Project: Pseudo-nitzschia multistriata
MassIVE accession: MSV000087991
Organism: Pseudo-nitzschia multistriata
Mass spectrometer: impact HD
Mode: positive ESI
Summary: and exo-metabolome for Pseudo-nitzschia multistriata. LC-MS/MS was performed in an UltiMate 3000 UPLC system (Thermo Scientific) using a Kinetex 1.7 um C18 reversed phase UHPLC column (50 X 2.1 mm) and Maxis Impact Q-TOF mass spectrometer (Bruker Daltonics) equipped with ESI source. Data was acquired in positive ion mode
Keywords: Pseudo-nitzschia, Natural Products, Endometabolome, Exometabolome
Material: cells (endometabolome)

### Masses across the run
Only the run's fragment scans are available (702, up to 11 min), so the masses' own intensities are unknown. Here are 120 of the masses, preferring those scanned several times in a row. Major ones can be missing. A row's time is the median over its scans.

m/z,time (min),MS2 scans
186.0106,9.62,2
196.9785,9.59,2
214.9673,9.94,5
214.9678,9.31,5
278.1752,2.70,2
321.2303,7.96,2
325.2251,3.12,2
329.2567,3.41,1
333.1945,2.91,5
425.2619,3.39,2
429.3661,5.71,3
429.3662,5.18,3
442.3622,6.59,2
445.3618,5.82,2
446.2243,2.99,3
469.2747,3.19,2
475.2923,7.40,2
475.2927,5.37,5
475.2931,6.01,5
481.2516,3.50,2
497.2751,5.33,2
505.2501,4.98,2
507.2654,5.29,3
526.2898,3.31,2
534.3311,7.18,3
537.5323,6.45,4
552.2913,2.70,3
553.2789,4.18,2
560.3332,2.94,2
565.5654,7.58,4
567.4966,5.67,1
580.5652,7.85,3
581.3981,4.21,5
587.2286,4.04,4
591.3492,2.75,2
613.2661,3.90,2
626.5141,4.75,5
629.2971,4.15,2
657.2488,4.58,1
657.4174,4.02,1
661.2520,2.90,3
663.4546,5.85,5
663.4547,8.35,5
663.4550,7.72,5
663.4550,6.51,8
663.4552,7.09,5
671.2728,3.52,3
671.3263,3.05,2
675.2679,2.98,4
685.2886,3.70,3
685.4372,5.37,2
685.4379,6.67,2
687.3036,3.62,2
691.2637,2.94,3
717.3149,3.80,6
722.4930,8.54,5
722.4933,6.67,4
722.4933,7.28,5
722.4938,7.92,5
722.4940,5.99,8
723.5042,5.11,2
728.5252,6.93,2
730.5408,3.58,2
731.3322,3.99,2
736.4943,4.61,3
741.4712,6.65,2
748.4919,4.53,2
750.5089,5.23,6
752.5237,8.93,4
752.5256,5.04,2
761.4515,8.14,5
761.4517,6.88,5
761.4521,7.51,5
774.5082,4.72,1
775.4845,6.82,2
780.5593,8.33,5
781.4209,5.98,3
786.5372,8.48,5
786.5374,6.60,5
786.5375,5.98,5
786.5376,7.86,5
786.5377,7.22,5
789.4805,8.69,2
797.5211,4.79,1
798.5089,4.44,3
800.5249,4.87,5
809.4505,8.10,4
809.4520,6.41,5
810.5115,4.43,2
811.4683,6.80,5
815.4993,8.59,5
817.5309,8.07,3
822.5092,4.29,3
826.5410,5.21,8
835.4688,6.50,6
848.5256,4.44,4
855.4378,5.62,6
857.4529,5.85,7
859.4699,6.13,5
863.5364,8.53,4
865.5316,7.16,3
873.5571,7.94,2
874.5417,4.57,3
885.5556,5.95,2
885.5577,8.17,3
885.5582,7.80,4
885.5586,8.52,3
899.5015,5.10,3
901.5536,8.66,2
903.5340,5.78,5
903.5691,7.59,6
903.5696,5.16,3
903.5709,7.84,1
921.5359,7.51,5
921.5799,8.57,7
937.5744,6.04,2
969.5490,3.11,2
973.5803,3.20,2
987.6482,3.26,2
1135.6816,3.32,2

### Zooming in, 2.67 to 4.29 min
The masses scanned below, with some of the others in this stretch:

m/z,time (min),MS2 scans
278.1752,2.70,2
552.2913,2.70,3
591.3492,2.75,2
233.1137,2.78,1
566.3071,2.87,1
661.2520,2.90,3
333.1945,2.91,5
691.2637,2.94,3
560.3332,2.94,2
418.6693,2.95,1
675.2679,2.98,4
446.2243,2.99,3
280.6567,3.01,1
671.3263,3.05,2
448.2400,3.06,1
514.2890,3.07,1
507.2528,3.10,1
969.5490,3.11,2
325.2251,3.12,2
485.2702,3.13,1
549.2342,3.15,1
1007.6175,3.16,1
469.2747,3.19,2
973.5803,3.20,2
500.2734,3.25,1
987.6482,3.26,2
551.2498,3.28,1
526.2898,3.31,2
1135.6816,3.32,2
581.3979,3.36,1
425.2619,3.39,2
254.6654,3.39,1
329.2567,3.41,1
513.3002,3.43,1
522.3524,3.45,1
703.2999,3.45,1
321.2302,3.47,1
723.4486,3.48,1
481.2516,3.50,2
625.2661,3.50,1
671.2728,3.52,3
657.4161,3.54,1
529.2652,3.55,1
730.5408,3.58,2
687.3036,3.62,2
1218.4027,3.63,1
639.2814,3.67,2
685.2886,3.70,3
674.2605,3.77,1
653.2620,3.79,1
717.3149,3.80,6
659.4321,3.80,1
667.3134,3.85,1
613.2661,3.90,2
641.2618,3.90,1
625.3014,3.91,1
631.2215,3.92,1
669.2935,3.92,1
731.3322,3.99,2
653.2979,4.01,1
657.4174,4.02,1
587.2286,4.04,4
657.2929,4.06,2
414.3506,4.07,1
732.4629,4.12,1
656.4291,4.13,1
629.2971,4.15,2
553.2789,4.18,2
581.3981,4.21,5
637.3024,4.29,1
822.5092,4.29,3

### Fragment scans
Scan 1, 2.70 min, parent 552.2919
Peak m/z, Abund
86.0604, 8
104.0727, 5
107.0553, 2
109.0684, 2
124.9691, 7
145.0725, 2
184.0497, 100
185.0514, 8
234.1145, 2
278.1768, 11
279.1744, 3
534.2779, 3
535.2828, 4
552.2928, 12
Level 4: C29H35F2N7O2 | [M+H]+.
Assigned peaks:
86.0604 = C4H8NO+
278.1768 = C14H21FN5+
552.2928 = C29H36F2N7O2+ (precursor)

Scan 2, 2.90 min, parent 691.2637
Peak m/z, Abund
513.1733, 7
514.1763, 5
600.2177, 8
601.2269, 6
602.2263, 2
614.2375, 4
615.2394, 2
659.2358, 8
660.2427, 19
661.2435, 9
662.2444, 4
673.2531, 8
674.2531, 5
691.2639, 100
Neutral losses: H2O to 673.2531, CH4O to 659.2358.

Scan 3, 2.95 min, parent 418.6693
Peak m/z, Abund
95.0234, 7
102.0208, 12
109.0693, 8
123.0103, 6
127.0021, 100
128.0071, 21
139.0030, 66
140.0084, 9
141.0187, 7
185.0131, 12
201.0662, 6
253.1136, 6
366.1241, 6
Low-mass fragments fit 141.0187 C6H5O4+, 127.0021 C5H3O4+.

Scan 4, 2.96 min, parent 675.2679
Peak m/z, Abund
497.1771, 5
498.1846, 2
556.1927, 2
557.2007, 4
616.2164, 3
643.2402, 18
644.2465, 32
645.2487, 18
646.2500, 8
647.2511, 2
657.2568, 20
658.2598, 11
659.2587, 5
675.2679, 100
Neutral losses: H2O to 657.2568, CH4O to 643.2402.

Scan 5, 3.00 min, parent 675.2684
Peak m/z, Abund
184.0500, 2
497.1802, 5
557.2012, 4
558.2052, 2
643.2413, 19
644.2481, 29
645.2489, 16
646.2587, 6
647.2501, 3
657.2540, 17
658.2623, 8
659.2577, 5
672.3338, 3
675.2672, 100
Neutral losses: CH4O to 643.2413.

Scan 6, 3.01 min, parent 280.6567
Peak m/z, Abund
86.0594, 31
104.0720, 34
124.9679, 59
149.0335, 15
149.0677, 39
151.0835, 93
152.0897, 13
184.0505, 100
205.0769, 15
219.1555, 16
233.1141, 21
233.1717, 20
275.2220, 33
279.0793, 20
Not annotated.

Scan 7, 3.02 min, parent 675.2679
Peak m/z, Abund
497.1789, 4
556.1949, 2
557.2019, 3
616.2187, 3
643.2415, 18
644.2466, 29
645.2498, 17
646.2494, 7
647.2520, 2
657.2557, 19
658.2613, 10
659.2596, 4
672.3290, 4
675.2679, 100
Neutral losses: H2O to 657.2557, CH4O to 643.2415. Tentative formulas, best first: C35H39N4O10+ 0.13.

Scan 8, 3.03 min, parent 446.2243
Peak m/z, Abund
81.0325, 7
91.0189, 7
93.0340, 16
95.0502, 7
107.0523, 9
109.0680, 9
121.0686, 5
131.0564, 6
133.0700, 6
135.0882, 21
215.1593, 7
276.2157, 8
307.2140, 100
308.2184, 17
Low-mass fragments fit 93.0340 C6H5O+.

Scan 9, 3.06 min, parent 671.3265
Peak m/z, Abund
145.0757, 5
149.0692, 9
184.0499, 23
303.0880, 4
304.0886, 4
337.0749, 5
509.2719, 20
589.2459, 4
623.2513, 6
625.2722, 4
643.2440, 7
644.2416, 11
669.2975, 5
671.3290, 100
Neutral losses: C6H10O5 to 509.2719. Low-mass fragments fit 145.0757 C9H9N2+.

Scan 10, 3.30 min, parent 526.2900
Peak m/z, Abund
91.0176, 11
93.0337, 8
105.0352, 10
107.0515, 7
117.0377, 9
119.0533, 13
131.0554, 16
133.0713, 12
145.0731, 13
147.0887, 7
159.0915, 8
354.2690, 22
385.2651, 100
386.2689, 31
Low-mass fragments fit 159.0915 C10H11N2+, 93.0337 C6H5O+.

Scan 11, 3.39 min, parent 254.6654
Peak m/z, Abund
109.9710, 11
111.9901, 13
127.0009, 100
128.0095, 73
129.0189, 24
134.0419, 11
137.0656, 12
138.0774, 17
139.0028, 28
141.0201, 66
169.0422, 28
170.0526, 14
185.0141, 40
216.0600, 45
No confident match or formula.

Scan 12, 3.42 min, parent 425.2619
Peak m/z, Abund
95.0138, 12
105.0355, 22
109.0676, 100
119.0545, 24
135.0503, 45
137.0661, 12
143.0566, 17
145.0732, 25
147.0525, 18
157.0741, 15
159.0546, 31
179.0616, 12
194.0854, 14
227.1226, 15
No confident match or formula.

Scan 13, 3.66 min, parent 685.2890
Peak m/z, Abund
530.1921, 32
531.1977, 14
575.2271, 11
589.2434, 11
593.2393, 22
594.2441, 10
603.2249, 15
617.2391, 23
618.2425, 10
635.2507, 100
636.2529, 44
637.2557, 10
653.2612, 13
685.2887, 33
C37H41N4O9+; most likely C37H40N4O9 as [M+H]+. No structure assigned. Estimated probability 0.77.
Assigned peaks:
530.1921 = C29H28N3O7+ (loss of C8H13NO2)
593.2393 = C34H33N4O6+ (loss of C3H8O3)
603.2249 = C35H31N4O6+
617.2391 = C36H33N4O6+
635.2507 = C36H35N4O7+
653.2612 = C36H37N4O8+ (loss of CH4O)
685.2887 = C37H41N4O9+ (precursor)

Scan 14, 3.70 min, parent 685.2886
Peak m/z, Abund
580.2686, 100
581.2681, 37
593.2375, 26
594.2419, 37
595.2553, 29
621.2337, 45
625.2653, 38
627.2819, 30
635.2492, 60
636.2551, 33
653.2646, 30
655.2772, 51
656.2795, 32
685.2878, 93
C37H41N4O9+; most likely C37H40N4O9 as [M+H]+. No structure assigned. Estimated probability 0.76.
Assigned peaks:
580.2686 = C36H38NO6+ (loss of CH3N3O3)
595.2553 = C34H35N4O6+ (loss of C3H6O3)
621.2337 = C35H33N4O7+
625.2653 = C35H37N4O7+ (loss of C2H4O2)
627.2819 = C35H39N4O7+ (loss of C2H2O2)
635.2492 = C36H35N4O7+
655.2772 = C36H39N4O8+ (loss of CH2O)
685.2878 = C37H41N4O9+ (precursor)

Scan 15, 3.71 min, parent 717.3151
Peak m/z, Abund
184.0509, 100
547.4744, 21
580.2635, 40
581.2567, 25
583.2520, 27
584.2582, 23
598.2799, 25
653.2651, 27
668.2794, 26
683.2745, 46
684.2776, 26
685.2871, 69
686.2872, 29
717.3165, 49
Best ion formula, uncertain: C38H45N4O10+. Estimated probability 0.58. Likely class: Tetrapyrroles and derivatives.
Candidates for C38H44N4O10 [M+H]+, with the chance of each:
COC(=O)CCc1c(CC(=O)OC)c2cc3nc(cc4nc(cc5[nH]c(cc1[nH]2)c(CCC(=O)OC)c5CC(=O)OC)C(C)(O)C4(C)O)C(C)=C3C, p=0.20
COC(=O)CCc1c(CC(=O)OC)c2cc3nc(cc4[nH]c(cc5nc(cc1[nH]2)C(O)(CCC(=O)OC)C5(O)CC(=O)OC)c(C)c4C)C(C)=C3C, p=0.14
something else, p=0.66
Assigned peaks:
580.2635 = C31H38N3O8+ (loss of C7H7NO2)
581.2567 = C37H33N4O3+
584.2582 = C30H38N3O9+ (loss of C8H7NO)
598.2799 = C36H40NO7+ (loss of C2H5N3O3)
684.2776 = C37H40N4O9+•
685.2871 = C37H41N4O9+ (loss of CH4O)
717.3165 = C38H45N4O10+ (precursor)

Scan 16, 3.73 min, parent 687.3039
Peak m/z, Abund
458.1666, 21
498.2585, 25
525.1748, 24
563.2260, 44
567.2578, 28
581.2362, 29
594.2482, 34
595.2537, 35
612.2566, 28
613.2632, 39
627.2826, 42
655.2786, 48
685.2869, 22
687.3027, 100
Best ion formula, uncertain: C37H43N4O9+. Estimated probability 0.58.
Assigned peaks:
498.2585 = C27H36N3O6+ (loss of C10H7NO3)
525.1748 = C26H27N3O9+•
567.2578 = C32H39O9+ (loss of C5H4N4)
581.2362 = C30H35N3O9+•
594.2482 = C36H36NO7+ (loss of CH7N3O2)
595.2537 = C34H35N4O6+ (loss of C3H8O3)
612.2566 = C34H36N4O7+•
687.3027 = C37H43N4O9+ (precursor)

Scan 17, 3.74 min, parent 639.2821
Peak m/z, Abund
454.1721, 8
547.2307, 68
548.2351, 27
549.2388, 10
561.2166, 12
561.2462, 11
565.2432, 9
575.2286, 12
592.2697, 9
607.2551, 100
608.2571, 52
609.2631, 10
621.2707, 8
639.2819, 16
C36H39N4O7+; most likely C36H38N4O7 as [M+H]+. No structure assigned. Estimated probability 0.75. Likely class: Tetrapyrroles and derivatives.
Candidates for C36H38N4O7 [M+H]+, with the chance of each:
C=CC1=C(C)C(C=C2N=C(C3=c4[nH]c(=Cc5[nH]c(C=O)c(C)c5CC)c(C)c4C(=O)C3C(=O)OC)C(CCC(=O)OC)C2C)=NC1=O, p=0.19
C=Cc1c2[nH]c(c1CO)C=C1NC(=C3c4[nH]c(c(C)c4C(=O)C3C(=O)OC)C=c3[nH]c(c(C=O)c3CC)=C2)C(CCC(=O)OC)C1C, p=0.07
C=Cc1c2[nH]c(c1C)C=C1NC(=C3c4[nH]c(c(CO)c4C(=O)C3C(=O)OC)C=c3[nH]c(c(C=O)c3CC)=C2)C(CCC(=O)OC)C1C, p=0.05
something else, p=0.69
Assigned peaks:
547.2307 = C30H33N3O7+•
561.2166 = C35H31NO6+•
561.2462 = C31H35N3O7+•
565.2432 = C33H33N4O5+ (loss of C3H6O2)
575.2286 = C34H31N4O5+
607.2551 = C35H35N4O6+ (loss of CH4O)
621.2707 = C36H37N4O6+ (loss of H2O)
639.2819 = C36H39N4O7+ (precursor)

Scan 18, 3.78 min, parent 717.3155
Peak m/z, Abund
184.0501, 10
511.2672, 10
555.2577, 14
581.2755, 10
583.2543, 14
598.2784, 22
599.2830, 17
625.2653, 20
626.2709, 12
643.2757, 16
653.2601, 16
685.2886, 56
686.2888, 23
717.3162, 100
Neutral losses: CH4O to 685.2886.

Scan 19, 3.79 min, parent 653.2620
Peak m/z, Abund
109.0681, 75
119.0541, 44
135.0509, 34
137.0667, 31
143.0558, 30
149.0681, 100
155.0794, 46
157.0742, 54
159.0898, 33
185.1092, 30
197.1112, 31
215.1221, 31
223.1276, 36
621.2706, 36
No annotation.

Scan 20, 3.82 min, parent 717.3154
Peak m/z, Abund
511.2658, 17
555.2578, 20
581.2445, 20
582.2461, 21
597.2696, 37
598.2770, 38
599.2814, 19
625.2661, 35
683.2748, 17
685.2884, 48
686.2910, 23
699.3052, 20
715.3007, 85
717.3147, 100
Neutral losses: H2O to 699.3052, CH4O to 685.2884.

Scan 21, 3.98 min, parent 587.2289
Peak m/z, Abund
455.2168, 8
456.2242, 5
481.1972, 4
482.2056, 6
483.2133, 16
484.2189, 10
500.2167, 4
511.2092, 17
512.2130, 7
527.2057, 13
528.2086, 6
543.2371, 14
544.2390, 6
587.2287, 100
Neutral losses: CO2 to 543.2371, C2H4O2 to 527.2057.

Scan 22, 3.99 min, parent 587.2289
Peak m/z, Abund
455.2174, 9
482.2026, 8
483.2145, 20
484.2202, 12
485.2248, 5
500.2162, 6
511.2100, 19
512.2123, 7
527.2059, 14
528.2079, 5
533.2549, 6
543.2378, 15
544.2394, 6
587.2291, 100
Neutral losses: CO2 to 543.2378, C2H4O2 to 527.2059.

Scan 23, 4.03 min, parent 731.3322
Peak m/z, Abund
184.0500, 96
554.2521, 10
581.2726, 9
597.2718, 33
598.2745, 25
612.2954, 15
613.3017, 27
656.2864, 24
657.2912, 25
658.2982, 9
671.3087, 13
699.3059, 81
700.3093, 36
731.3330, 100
Neutral losses: CH4O to 699.3059, C2H4O2 to 671.3087.

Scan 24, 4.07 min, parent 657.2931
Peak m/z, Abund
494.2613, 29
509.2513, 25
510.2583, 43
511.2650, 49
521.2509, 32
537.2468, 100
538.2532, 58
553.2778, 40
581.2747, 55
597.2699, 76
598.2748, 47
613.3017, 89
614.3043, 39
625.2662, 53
Best ion formula, uncertain: C36H41N4O8+. Another ion of the same compound would help confirm this. Estimated probability 0.72.
Assigned peaks:
509.2513 = C28H35N3O6+•
510.2583 = C28H36N3O6+ (loss of C8H5NO2)
521.2509 = C29H35N3O6+•
538.2532 = C29H36N3O7+ (loss of C7H5NO)
581.2747 = C34H37N4O5+ (loss of C2H4O3)
597.2699 = C34H37N4O6+ (loss of C2H4O2)
613.3017 = C35H41N4O6+ (loss of CO2)
625.2662 = C35H37N4O7+ (loss of CH4O)

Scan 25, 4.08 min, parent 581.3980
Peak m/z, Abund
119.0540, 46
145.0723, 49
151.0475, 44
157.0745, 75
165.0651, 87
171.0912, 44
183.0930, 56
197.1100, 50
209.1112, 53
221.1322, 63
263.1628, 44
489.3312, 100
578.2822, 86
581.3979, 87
Low-mass fragments fit 171.0912 C11H11N2+.

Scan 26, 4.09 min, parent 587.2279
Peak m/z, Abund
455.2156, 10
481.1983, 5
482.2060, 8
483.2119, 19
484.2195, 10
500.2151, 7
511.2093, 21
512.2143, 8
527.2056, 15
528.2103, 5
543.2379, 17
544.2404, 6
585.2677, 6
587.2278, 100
Neutral losses: CO2 to 543.2379, C2H4O2 to 527.2056. Tentative formulas, best first: C26H39N2O11S+ 0.33.

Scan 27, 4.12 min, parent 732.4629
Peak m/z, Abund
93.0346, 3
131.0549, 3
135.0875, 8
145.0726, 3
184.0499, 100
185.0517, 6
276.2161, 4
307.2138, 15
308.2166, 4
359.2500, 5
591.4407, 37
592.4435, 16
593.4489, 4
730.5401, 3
Level 3: PE 36:8 | C41H66NO8P | [M+H]+. Sum composition; the individual chains are not resolved.
Assigned peaks:
276.2161 = C14H30NO4+
307.2138 = C18H29NO3+•
591.4407 = C39H59O4+ (loss of C2H8NO4P)

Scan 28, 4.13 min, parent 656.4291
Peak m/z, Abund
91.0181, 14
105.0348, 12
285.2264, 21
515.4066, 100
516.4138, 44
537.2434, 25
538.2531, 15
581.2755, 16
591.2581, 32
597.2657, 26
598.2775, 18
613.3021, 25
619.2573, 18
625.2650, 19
PE 30:4, C35H62NO8P, [M+H]+; phosphatidylethanolamine by its class-specific fragments. Only the total of carbons and double bonds is known.

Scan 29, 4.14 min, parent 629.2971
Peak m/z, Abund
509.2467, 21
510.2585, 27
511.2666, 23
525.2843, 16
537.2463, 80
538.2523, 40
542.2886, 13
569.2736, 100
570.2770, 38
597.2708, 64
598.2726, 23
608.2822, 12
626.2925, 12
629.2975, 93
Neutral losses: CH4O to 597.2708, C2H4O2 to 569.2736.

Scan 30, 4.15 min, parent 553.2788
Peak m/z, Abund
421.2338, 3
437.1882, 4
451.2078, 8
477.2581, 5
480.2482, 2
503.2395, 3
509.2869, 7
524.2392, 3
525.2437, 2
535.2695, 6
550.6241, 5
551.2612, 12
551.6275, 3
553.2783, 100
Composition C30H42NaO8+; not identified further.

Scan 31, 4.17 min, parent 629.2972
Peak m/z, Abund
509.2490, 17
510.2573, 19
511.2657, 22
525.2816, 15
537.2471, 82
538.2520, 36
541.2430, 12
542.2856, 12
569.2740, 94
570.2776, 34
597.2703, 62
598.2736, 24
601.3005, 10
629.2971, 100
Neutral losses: CO to 601.3005, CH4O to 597.2703, C2H4O2 to 569.2740.

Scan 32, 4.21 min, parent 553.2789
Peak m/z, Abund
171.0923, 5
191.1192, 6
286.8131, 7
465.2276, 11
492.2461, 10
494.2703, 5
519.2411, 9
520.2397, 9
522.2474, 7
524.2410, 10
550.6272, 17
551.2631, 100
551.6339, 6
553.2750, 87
Composition C30H42NaO8+; not identified further. A better scan would help confirm this.

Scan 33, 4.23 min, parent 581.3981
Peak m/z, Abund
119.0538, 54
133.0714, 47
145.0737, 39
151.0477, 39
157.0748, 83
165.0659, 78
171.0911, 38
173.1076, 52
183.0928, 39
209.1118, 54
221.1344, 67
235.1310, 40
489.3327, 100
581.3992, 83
Low-mass fragments fit 173.1076 C11H13N2+, 171.0911 C11H11N2+.

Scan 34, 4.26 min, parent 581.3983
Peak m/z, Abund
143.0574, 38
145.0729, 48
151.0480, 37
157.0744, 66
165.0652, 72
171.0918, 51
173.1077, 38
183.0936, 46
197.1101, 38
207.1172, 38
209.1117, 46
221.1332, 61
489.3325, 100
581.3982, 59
Low-mass fragments fit 173.1077 C11H13N2+, 171.0918 C11H11N2+.

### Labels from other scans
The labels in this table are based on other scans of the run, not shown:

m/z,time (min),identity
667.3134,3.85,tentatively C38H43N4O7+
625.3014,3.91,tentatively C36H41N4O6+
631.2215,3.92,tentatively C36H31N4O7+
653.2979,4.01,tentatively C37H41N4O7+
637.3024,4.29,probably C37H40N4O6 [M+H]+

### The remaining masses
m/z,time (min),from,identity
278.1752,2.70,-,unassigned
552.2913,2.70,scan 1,probably C29H35F2N7O2 [M+H]+
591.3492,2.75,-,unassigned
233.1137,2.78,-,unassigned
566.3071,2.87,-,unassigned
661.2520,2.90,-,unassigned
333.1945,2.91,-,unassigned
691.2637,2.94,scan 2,unassigned
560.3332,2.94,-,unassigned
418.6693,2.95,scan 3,unassigned
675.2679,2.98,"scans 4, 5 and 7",unassigned
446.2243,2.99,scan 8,unassigned
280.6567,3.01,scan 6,unassigned
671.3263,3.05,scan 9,unassigned
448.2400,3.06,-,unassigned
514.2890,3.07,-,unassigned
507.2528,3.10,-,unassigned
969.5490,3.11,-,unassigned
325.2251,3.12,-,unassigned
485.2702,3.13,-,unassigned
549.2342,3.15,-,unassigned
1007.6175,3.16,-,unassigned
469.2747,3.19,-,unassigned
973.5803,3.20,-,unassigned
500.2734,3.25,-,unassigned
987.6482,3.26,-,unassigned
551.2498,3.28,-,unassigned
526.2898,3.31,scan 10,unassigned
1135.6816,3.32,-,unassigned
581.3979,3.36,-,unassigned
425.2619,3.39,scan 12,unassigned
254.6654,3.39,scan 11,unassigned
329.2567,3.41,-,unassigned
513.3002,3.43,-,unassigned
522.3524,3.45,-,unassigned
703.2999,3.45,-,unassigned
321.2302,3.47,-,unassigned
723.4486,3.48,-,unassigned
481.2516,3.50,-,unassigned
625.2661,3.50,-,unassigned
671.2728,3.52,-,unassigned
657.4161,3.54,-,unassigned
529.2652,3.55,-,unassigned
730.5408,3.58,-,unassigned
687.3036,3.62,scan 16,tentatively C37H43N4O9+
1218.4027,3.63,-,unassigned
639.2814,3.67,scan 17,probably C36H38N4O7 [M+H]+
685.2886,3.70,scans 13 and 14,probably C37H40N4O9 [M+H]+
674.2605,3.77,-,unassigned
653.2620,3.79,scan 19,unassigned
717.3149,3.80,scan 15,tentatively C38H45N4O10+
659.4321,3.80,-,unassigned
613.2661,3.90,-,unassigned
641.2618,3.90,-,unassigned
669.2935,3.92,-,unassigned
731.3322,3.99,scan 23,unassigned
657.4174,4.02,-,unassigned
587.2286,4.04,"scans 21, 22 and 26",unassigned
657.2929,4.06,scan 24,tentatively C36H41N4O8+
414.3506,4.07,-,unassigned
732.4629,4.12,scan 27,"PE 36:8, C41H66NO8P [M+H]+"
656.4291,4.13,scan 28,"PE 30:4, C35H62NO8P [M+H]+"
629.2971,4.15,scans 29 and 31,unassigned
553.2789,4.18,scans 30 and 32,probably C30H42NaO8+
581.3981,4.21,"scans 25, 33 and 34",unassigned
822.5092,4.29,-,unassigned